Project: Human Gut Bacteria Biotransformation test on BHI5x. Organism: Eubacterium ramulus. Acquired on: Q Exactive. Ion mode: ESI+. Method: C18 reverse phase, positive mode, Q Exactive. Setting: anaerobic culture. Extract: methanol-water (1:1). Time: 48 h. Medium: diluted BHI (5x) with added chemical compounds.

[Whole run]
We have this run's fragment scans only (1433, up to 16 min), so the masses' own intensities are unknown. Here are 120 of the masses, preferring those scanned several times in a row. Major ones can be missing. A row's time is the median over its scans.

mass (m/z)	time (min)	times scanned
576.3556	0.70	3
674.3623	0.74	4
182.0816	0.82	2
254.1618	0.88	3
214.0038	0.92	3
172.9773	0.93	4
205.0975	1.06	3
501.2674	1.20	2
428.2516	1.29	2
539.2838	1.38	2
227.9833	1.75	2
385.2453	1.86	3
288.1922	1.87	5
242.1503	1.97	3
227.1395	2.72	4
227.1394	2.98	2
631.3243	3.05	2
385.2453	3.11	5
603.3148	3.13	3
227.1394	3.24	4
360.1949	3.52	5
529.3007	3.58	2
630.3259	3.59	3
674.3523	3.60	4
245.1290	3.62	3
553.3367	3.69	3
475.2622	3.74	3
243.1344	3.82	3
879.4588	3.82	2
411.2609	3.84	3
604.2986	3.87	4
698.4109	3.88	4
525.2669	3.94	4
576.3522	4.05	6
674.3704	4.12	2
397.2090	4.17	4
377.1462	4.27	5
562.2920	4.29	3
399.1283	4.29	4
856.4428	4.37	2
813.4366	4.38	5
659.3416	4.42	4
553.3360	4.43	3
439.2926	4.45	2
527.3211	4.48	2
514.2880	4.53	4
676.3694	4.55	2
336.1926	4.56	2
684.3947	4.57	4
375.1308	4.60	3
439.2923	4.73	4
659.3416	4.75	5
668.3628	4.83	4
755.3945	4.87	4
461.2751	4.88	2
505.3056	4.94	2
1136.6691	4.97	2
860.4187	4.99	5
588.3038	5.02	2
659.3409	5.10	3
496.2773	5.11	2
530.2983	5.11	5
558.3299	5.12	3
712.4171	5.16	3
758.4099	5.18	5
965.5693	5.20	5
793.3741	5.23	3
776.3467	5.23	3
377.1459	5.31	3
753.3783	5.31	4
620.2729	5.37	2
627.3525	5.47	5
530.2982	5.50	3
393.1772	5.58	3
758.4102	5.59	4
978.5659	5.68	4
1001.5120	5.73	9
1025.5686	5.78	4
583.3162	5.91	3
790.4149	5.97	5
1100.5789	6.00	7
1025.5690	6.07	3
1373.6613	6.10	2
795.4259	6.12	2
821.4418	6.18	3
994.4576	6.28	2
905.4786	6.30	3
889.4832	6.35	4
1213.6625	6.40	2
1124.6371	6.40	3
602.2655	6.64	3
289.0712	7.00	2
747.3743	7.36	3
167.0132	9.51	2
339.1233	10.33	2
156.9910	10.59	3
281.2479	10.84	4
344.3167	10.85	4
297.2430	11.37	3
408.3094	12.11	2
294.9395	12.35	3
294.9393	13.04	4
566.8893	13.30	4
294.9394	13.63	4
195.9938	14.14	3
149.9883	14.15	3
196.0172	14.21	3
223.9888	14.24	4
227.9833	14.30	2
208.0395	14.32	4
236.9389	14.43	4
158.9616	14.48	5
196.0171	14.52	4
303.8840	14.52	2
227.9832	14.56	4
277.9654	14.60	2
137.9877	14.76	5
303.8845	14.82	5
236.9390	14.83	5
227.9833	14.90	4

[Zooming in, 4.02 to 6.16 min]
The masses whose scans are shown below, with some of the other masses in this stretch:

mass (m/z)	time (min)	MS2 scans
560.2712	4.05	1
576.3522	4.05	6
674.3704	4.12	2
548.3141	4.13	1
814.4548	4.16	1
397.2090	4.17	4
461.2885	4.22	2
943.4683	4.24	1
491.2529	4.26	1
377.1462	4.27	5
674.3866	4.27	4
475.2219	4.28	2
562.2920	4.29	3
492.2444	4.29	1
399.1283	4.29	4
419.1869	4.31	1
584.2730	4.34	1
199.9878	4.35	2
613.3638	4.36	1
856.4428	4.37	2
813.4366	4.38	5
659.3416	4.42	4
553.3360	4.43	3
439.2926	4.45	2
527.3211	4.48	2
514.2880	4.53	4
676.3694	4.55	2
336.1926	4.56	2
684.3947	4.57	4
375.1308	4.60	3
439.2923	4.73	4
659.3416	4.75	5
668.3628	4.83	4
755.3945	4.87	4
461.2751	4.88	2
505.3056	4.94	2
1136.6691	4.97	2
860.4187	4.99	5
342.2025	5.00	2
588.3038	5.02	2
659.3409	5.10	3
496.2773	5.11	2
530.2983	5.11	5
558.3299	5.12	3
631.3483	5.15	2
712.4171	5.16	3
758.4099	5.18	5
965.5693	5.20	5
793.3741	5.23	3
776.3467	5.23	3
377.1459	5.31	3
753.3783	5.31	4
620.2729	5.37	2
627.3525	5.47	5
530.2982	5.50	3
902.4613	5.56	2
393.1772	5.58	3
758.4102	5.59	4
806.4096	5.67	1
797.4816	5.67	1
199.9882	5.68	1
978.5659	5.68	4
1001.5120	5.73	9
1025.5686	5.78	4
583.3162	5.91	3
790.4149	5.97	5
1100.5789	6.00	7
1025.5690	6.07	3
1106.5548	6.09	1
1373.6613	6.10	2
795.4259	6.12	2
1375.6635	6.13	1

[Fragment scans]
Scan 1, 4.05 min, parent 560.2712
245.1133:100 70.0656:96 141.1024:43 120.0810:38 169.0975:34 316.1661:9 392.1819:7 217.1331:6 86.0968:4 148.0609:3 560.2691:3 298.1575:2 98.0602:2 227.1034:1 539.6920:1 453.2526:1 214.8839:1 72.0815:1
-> Assigned ions: 245.1133 C10H17N2O5+, 141.1024 C7H13N2O+, 120.0810 C8H10N+, 70.0656 C4H8N+. Likely CC(N)C(=O)N1CCCC1C(=O)NC(Cc1ccccc1)C(=O)N1CCCC1C(=O)NC(CCC(=O)O)C(=O)O or a close isomer (C27H37N5O8, [M+H]+). Estimated probability 0.77. Likely class: Polypeptides.

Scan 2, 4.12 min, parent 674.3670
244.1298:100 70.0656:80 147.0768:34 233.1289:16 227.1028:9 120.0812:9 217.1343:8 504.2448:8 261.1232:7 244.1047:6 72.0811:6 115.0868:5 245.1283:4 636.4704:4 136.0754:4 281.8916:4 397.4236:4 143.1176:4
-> Small ions: 147.0768 C5H11N2O3+, 120.0812 C8H10N+, 115.0868 C5H11N2O+, 72.0811 C4H10N+, 70.0656 C4H8N+.

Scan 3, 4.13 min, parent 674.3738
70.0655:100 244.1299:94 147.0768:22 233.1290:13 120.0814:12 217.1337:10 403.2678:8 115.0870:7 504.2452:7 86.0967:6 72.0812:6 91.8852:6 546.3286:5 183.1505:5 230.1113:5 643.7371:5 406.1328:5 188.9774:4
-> Small ions: 147.0768 C5H11N2O3+, 120.0814 C8H10N+, 115.0870 C5H11N2O+, 86.0967 C5H12N+, 70.0655 C4H8N+.

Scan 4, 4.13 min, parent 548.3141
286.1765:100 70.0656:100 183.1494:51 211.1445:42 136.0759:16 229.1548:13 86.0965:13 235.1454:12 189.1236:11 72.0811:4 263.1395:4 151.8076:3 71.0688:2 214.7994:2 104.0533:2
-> Small ions: 136.0759 C8H10NO+, 86.0965 C5H12N+, 70.0656 C4H8N+.

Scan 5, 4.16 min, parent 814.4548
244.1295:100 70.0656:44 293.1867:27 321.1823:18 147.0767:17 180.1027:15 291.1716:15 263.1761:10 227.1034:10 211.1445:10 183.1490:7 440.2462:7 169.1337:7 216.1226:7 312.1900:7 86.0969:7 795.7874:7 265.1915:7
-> Small ions: 169.1337 C9H17N2O+, 147.0767 C5H11N2O3+, 86.0969 C5H12N+, 70.0656 C4H8N+.

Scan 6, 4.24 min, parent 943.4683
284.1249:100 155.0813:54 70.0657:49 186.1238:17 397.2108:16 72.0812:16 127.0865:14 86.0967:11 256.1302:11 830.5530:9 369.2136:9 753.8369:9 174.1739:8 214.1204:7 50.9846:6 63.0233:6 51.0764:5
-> Small ions: 127.0865 C6H11N2O+, 86.0967 C5H12N+, 72.0812 C4H10N+, 70.0657 C4H8N+, 63.0233 C5H3+.

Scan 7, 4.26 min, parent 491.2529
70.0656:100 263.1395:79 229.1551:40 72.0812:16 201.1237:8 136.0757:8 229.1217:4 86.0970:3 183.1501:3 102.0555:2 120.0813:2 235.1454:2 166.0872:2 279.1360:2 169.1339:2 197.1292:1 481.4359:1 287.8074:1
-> Ion C24H35N4O7+, likely [M+H]+ of C24H34N4O7; structure open. Estimated probability 0.89.
Ranked candidates for C24H34N4O7 [M+H]+:
- CC(C)C(NC(=O)C(N)CCC(=O)O)C(=O)N1CCCC1C(=O)NC(Cc1ccccc1)C(=O)O (in silico) (10%)
- CCC(C)C(NC(=O)C(N)CC(=O)O)C(=O)N1CCCC1C(=O)NC(Cc1ccccc1)C(=O)O (5%)
- CC(C)C(N)C(=O)NC(CCC(=O)O)C(=O)N1CCCC1C(=O)NC(Cc1ccccc1)C(=O)O (in silico) (4%)
- not listed (81%)

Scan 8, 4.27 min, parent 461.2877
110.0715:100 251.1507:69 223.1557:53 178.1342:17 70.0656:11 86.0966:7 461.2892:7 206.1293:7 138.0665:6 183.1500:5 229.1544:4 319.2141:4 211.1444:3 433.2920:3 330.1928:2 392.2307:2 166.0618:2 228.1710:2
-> Tentative formulas, best first: C23H37N6O4+, score 0.19. Small ions: 138.0665 C6H8N3O+, 110.0715 C5H8N3+, 86.0966 C5H12N+, 70.0656 C4H8N+.

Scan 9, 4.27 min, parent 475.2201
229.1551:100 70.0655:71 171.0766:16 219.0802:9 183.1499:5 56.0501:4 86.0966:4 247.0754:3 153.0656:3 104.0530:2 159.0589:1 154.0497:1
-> Tentative formulas, best first: C23H31N4O7+, score 0.18; C21H36N2O8P+, score 0.09. Small ions: 171.0766 C7H11N2O3+, 70.0655 C4H8N+.

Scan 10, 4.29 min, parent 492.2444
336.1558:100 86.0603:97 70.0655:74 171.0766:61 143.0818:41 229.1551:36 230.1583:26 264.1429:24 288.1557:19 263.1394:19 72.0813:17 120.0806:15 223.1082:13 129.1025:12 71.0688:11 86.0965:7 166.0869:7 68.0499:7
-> Best ion formula, uncertain: C23H34N5O7+. The call may need more than this one scan. Estimated probability 0.52.

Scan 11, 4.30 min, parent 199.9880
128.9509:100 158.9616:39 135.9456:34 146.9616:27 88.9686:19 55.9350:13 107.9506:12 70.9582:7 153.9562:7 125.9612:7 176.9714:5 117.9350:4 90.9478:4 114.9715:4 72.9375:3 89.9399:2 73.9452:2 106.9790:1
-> Likely inorganic or metal-containing ion. Estimated probability 0.80.

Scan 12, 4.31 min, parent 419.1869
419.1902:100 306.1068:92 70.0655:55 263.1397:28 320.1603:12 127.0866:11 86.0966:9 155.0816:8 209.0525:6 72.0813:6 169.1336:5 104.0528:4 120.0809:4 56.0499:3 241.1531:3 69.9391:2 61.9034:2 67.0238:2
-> Tentative formulas, best first: C19H27N6O3S+, score 0.40. Small ions: 155.0816 C7H11N2O2+, 127.0866 C6H11N2O+, 86.0966 C5H12N+, 72.0813 C4H10N+, 70.0655 C4H8N+.

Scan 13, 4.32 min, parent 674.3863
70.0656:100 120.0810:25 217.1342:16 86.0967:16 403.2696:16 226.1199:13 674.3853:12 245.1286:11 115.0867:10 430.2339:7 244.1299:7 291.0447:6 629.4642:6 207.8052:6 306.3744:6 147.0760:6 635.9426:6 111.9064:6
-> [M+H]+ of C33H51N7O8; a weak lead is CCC(C)C(NC(=O)C(CC(C)C)NC(=O)C1CCCN1C(=O)C(Cc1ccccc1)NC(=O)C(N)CC(N)=O)C(=O)NC(C)C(=O)O or something close to it. Estimated probability 0.52. Likely class: Polypeptides. This scan alone may not settle the call.

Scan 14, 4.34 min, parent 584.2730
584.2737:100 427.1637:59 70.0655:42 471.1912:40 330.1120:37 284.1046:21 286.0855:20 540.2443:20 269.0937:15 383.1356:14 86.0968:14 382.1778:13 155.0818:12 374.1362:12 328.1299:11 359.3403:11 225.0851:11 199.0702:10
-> Ion C24H43N5NaO8S+, likely [M+Na]+ of C24H43N5O8S; structure open. This ion alone may not settle the call. Estimated probability 0.87.

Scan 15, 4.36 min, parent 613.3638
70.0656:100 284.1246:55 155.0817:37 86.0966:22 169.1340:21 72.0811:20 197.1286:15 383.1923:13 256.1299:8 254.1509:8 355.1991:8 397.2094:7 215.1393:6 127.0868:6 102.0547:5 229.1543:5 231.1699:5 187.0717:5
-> Tentative formulas, best first: C30H53N4O7S+, score 0.47. Small ions: 169.1340 C9H17N2O+, 155.0817 C7H11N2O2+, 86.0966 C5H12N+, 72.0811 C4H10N+, 70.0656 C4H8N+.

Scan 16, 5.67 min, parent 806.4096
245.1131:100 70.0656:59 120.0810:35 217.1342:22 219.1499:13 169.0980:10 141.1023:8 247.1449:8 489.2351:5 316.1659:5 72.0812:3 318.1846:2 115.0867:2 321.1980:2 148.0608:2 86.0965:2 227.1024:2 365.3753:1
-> Assigned ions: 245.1131 C10H17N2O5+, 120.0810 C8H10N+, 70.0656 C4H8N+. Likely CC(NC(=O)C(NC(=O)C(N)Cc1ccccc1)C(C)C)C(=O)N1CCCC1C(=O)NC(Cc1ccccc1)C(=O)N1CCCC1C(=O)NC(CCC(=O)O)C(=O)O or a close isomer (C41H55N7O10, [M+H]+). Estimated probability 0.74. Likely class: Carboxylic acids and derivatives.

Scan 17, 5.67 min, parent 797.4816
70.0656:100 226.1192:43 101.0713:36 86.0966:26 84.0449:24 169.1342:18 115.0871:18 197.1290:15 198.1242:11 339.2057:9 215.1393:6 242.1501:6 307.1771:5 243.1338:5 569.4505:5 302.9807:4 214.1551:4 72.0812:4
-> Peaks explained: 226.1192 C10H16N3O3+, 169.1342 C9H17N2O+, 101.0713 C4H9N2O+, 86.0966 C5H12N+, 84.0449 C4H6NO+, 70.0656 C4H8N+. Ion C37H65N8O11+, likely [M+H]+ of C37H64N8O11; structure open. Estimated probability 0.86.

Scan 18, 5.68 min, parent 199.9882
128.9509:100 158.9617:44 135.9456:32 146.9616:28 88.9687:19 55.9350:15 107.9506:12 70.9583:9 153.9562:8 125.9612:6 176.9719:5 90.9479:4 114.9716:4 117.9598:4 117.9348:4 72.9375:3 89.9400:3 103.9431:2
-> Likely inorganic or metal-containing ion. Estimated probability 0.80.

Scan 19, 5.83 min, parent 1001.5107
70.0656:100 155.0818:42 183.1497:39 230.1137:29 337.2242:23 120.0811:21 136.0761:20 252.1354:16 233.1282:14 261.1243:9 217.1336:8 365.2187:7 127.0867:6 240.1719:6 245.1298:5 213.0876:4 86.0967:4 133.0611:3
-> [M+H]+ of C50H68N10O12; a weak lead is CCC(C)C(NC(=O)C1CCCN1C(=O)CNC(=O)C1CCCN1C(=O)C(Cc1ccccc1)NC(=O)C1CCCN1C(=O)C(N)Cc1ccc(O)cc1)C(=O)N1CCCC1C(=O)NC(CC(N)=O)C(=O)O or something close to it. Estimated probability 0.51.
Ranked candidates for C50H68N10O12 [M+H]+:
- CCC(C)C(NC(=O)C1CCCN1C(=O)CNC(=O)C1CCCN1C(=O)C(Cc1ccccc1)NC(=O)C1CCCN1C(=O)C(N)Cc1ccc(O)cc1)C(=O)N1CCCC1C(=O)NC(CC(N)=O)C(=O)O (41%)
- not listed (59%)

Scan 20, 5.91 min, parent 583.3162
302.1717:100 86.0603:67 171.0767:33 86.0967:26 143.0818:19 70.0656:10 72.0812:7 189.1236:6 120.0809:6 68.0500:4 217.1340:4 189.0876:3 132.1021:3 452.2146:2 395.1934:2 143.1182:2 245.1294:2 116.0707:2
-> Small ions: 171.0767 C7H11N2O3+, 143.0818 C6H11N2O2+, 86.0967 C5H12N+, 86.0603 C4H8NO+, 70.0656 C4H8N+.

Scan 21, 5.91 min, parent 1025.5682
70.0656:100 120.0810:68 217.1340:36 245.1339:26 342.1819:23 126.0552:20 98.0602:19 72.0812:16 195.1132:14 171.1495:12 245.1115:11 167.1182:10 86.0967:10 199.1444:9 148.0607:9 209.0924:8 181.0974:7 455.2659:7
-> Best ion formula, uncertain: C50H77N10O13+. Estimated probability 0.75.

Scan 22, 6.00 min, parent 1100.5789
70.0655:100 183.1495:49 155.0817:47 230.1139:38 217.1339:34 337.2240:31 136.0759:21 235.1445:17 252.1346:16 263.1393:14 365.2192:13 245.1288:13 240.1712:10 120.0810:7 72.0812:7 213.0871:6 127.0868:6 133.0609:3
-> [M+H]+ of C55H77N11O13; a weak lead is CCC(C)C(NC(=O)C1CCCN1C(=O)CNC(=O)C1CCCN1C(=O)C(Cc1ccccc1)NC(=O)C1CCCN1C(=O)C(Cc1ccc(O)cc1)NC(=O)C(N)C(C)C)C(=O)N1CCCC1C(=O)NC(CC(N)=O)C(=O)O or something close to it. Estimated probability 0.56. Likely class: Carboxylic acids and derivatives.

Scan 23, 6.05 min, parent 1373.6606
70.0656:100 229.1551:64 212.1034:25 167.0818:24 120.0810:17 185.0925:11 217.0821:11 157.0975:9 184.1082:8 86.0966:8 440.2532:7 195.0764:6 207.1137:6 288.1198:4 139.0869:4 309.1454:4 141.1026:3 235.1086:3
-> Small ions: 167.0818 C8H11N2O2+, 157.0975 C7H13N2O2+, 120.0810 C8H10N+, 86.0966 C5H12N+, 70.0656 C4H8N+.

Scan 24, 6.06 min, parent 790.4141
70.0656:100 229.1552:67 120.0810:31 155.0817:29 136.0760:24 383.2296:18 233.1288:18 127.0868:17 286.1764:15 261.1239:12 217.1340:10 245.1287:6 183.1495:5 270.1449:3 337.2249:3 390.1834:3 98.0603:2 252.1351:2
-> [M+H]+ of C41H55N7O9; a weak lead is CCC(C)C(NC(=O)C1CCCN1C(=O)CNC(=O)C1CCCN1C(=O)C(Cc1ccccc1)NC(=O)C1CCCN1C(=O)C(N)Cc1ccc(O)cc1)C(=O)O or something close to it. Estimated probability 0.70.

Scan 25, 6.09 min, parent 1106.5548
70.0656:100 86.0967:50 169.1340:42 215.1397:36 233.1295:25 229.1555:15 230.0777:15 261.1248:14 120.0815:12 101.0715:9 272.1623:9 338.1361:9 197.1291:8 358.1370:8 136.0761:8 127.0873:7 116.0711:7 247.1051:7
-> Best ion formula, uncertain: C53H76N11O15+. This scan alone may not settle the call. Estimated probability 0.70.

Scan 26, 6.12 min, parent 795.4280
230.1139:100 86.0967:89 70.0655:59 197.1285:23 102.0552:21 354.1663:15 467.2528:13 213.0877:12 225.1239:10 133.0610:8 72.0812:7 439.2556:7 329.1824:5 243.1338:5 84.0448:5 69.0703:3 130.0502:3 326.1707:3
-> Assigned product ions: 230.1139 C9H16N3O4+, 86.0967 C5H12N+, 70.0655 C4H8N+. Ion C36H59N8O12+, likely [M+H]+ of C36H58N8O12; structure open. Estimated probability 0.89.

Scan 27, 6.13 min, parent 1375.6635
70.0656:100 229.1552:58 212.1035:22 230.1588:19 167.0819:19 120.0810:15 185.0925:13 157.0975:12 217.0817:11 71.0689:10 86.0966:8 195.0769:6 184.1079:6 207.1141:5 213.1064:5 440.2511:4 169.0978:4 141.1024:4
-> Small ions: 167.0819 C8H11N2O2+, 157.0975 C7H13N2O2+, 120.0810 C8H10N+, 86.0966 C5H12N+, 70.0656 C4H8N+.

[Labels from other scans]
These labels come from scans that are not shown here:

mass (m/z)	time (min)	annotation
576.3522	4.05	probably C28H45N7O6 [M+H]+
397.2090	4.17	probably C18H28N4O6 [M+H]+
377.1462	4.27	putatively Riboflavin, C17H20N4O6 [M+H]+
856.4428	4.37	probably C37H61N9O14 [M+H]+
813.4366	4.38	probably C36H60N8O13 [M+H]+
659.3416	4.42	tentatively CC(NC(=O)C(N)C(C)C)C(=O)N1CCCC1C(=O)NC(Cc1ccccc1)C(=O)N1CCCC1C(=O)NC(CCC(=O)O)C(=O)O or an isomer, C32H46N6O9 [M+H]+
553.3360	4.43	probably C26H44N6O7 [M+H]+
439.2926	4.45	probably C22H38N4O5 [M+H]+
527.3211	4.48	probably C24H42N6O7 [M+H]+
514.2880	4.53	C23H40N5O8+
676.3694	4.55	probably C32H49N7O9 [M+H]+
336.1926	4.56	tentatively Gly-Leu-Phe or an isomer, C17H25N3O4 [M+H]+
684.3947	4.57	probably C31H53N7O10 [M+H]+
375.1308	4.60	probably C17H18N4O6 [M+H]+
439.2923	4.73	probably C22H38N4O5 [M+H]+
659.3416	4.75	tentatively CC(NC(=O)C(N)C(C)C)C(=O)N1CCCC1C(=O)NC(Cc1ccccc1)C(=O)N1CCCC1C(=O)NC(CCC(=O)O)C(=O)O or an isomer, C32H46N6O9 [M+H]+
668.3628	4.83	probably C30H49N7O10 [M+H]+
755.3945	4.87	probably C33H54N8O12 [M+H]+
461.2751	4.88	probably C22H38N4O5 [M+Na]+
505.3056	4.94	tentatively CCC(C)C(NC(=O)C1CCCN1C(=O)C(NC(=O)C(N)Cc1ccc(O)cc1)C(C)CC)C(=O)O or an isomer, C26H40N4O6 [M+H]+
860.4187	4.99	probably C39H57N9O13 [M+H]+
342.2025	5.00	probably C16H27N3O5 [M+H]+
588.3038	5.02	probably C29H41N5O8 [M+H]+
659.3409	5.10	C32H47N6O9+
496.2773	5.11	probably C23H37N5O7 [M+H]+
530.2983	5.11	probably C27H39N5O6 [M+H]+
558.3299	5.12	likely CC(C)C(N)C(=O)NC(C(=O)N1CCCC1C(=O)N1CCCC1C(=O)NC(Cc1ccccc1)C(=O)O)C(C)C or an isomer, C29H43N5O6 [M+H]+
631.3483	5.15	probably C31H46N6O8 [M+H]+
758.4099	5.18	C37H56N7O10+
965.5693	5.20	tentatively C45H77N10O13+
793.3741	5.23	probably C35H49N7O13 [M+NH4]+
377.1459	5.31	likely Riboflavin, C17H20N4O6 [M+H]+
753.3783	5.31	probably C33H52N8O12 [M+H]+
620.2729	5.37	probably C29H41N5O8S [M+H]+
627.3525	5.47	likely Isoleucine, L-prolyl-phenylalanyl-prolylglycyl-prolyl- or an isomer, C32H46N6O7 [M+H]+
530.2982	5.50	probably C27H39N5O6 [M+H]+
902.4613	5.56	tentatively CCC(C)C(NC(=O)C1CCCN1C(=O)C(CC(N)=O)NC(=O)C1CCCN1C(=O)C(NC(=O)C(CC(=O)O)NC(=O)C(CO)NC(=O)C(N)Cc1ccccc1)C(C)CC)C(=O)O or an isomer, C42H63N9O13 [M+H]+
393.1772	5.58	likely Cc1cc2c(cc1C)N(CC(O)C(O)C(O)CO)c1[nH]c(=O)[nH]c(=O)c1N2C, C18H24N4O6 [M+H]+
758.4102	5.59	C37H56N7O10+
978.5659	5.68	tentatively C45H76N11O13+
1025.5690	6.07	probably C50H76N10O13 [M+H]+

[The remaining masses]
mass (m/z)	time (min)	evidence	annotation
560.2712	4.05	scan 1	likely CC(N)C(=O)N1CCCC1C(=O)NC(Cc1ccccc1)C(=O)N1CCCC1C(=O)NC(CCC(=O)O)C(=O)O or an isomer, C27H37N5O8 [M+H]+
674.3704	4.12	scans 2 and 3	not assigned
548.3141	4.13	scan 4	not assigned
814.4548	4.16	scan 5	not assigned
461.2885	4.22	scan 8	not assigned
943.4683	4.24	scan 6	not assigned
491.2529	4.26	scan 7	probably C24H34N4O7 [M+H]+
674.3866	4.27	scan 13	tentatively CCC(C)C(NC(=O)C(CC(C)C)NC(=O)C1CCCN1C(=O)C(Cc1ccccc1)NC(=O)C(N)CC(N)=O)C(=O)NC(C)C(=O)O or an isomer, C33H51N7O8 [M+H]+
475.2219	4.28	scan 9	not assigned
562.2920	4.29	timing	probably [M+H]+ of the molecule that gives 584.2730 (C24H43N5O8S)
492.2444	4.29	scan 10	tentatively C23H34N5O7+
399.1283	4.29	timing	probably [M+Na]+ of the molecule that gives 377.1462 (putatively Riboflavin)
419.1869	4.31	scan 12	not assigned
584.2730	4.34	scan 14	probably C24H43N5O8S [M+Na]+
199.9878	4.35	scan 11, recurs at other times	probably an inorganic or metal-containing ion (perhaps background, or a peak's tail)
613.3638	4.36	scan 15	not assigned
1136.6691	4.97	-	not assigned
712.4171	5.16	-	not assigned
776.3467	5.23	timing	probably [M+H]+ of the molecule that gives 793.3741 (C35H49N7O13)
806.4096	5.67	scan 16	likely CC(NC(=O)C(NC(=O)C(N)Cc1ccccc1)C(C)C)C(=O)N1CCCC1C(=O)NC(Cc1ccccc1)C(=O)N1CCCC1C(=O)NC(CCC(=O)O)C(=O)O or an isomer, C41H55N7O10 [M+H]+
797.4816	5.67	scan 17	probably C37H64N8O11 [M+H]+
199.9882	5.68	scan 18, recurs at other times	probably an inorganic or metal-containing ion (perhaps background, or a peak's tail)
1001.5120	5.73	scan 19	tentatively CCC(C)C(NC(=O)C1CCCN1C(=O)CNC(=O)C1CCCN1C(=O)C(Cc1ccccc1)NC(=O)C1CCCN1C(=O)C(N)Cc1ccc(O)cc1)C(=O)N1CCCC1C(=O)NC(CC(N)=O)C(=O)O or an isomer, C50H68N10O12 [M+H]+
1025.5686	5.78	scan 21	tentatively C50H77N10O13+
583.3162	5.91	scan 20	not assigned
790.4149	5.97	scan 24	tentatively CCC(C)C(NC(=O)C1CCCN1C(=O)CNC(=O)C1CCCN1C(=O)C(Cc1ccccc1)NC(=O)C1CCCN1C(=O)C(N)Cc1ccc(O)cc1)C(=O)O or an isomer, C41H55N7O9 [M+H]+
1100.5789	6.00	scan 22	tentatively CCC(C)C(NC(=O)C1CCCN1C(=O)CNC(=O)C1CCCN1C(=O)C(Cc1ccccc1)NC(=O)C1CCCN1C(=O)C(Cc1ccc(O)cc1)NC(=O)C(N)C(C)C)C(=O)N1CCCC1C(=O)NC(CC(N)=O)C(=O)O or an isomer, C55H77N11O13 [M+H]+
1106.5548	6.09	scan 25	tentatively C53H76N11O15+
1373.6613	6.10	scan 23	not assigned
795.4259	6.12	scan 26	probably C36H58N8O12 [M+H]+
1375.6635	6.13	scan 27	not assigned

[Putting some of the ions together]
- At 4.27 min, 2 masses probably come from one molecule, putatively Riboflavin (C17H20N4O6): 377.1462 [M+H]+ and 399.1283 [M+Na]+.
- At 4.34 min, 2 masses probably come from one molecule, C24H43N5O8S: 584.2730 [M+Na]+ and 562.2920 [M+H]+.
- At 5.23 min, 2 masses probably come from one molecule, C35H49N7O13: 793.3741 [M+NH4]+ and 776.3467 [M+H]+.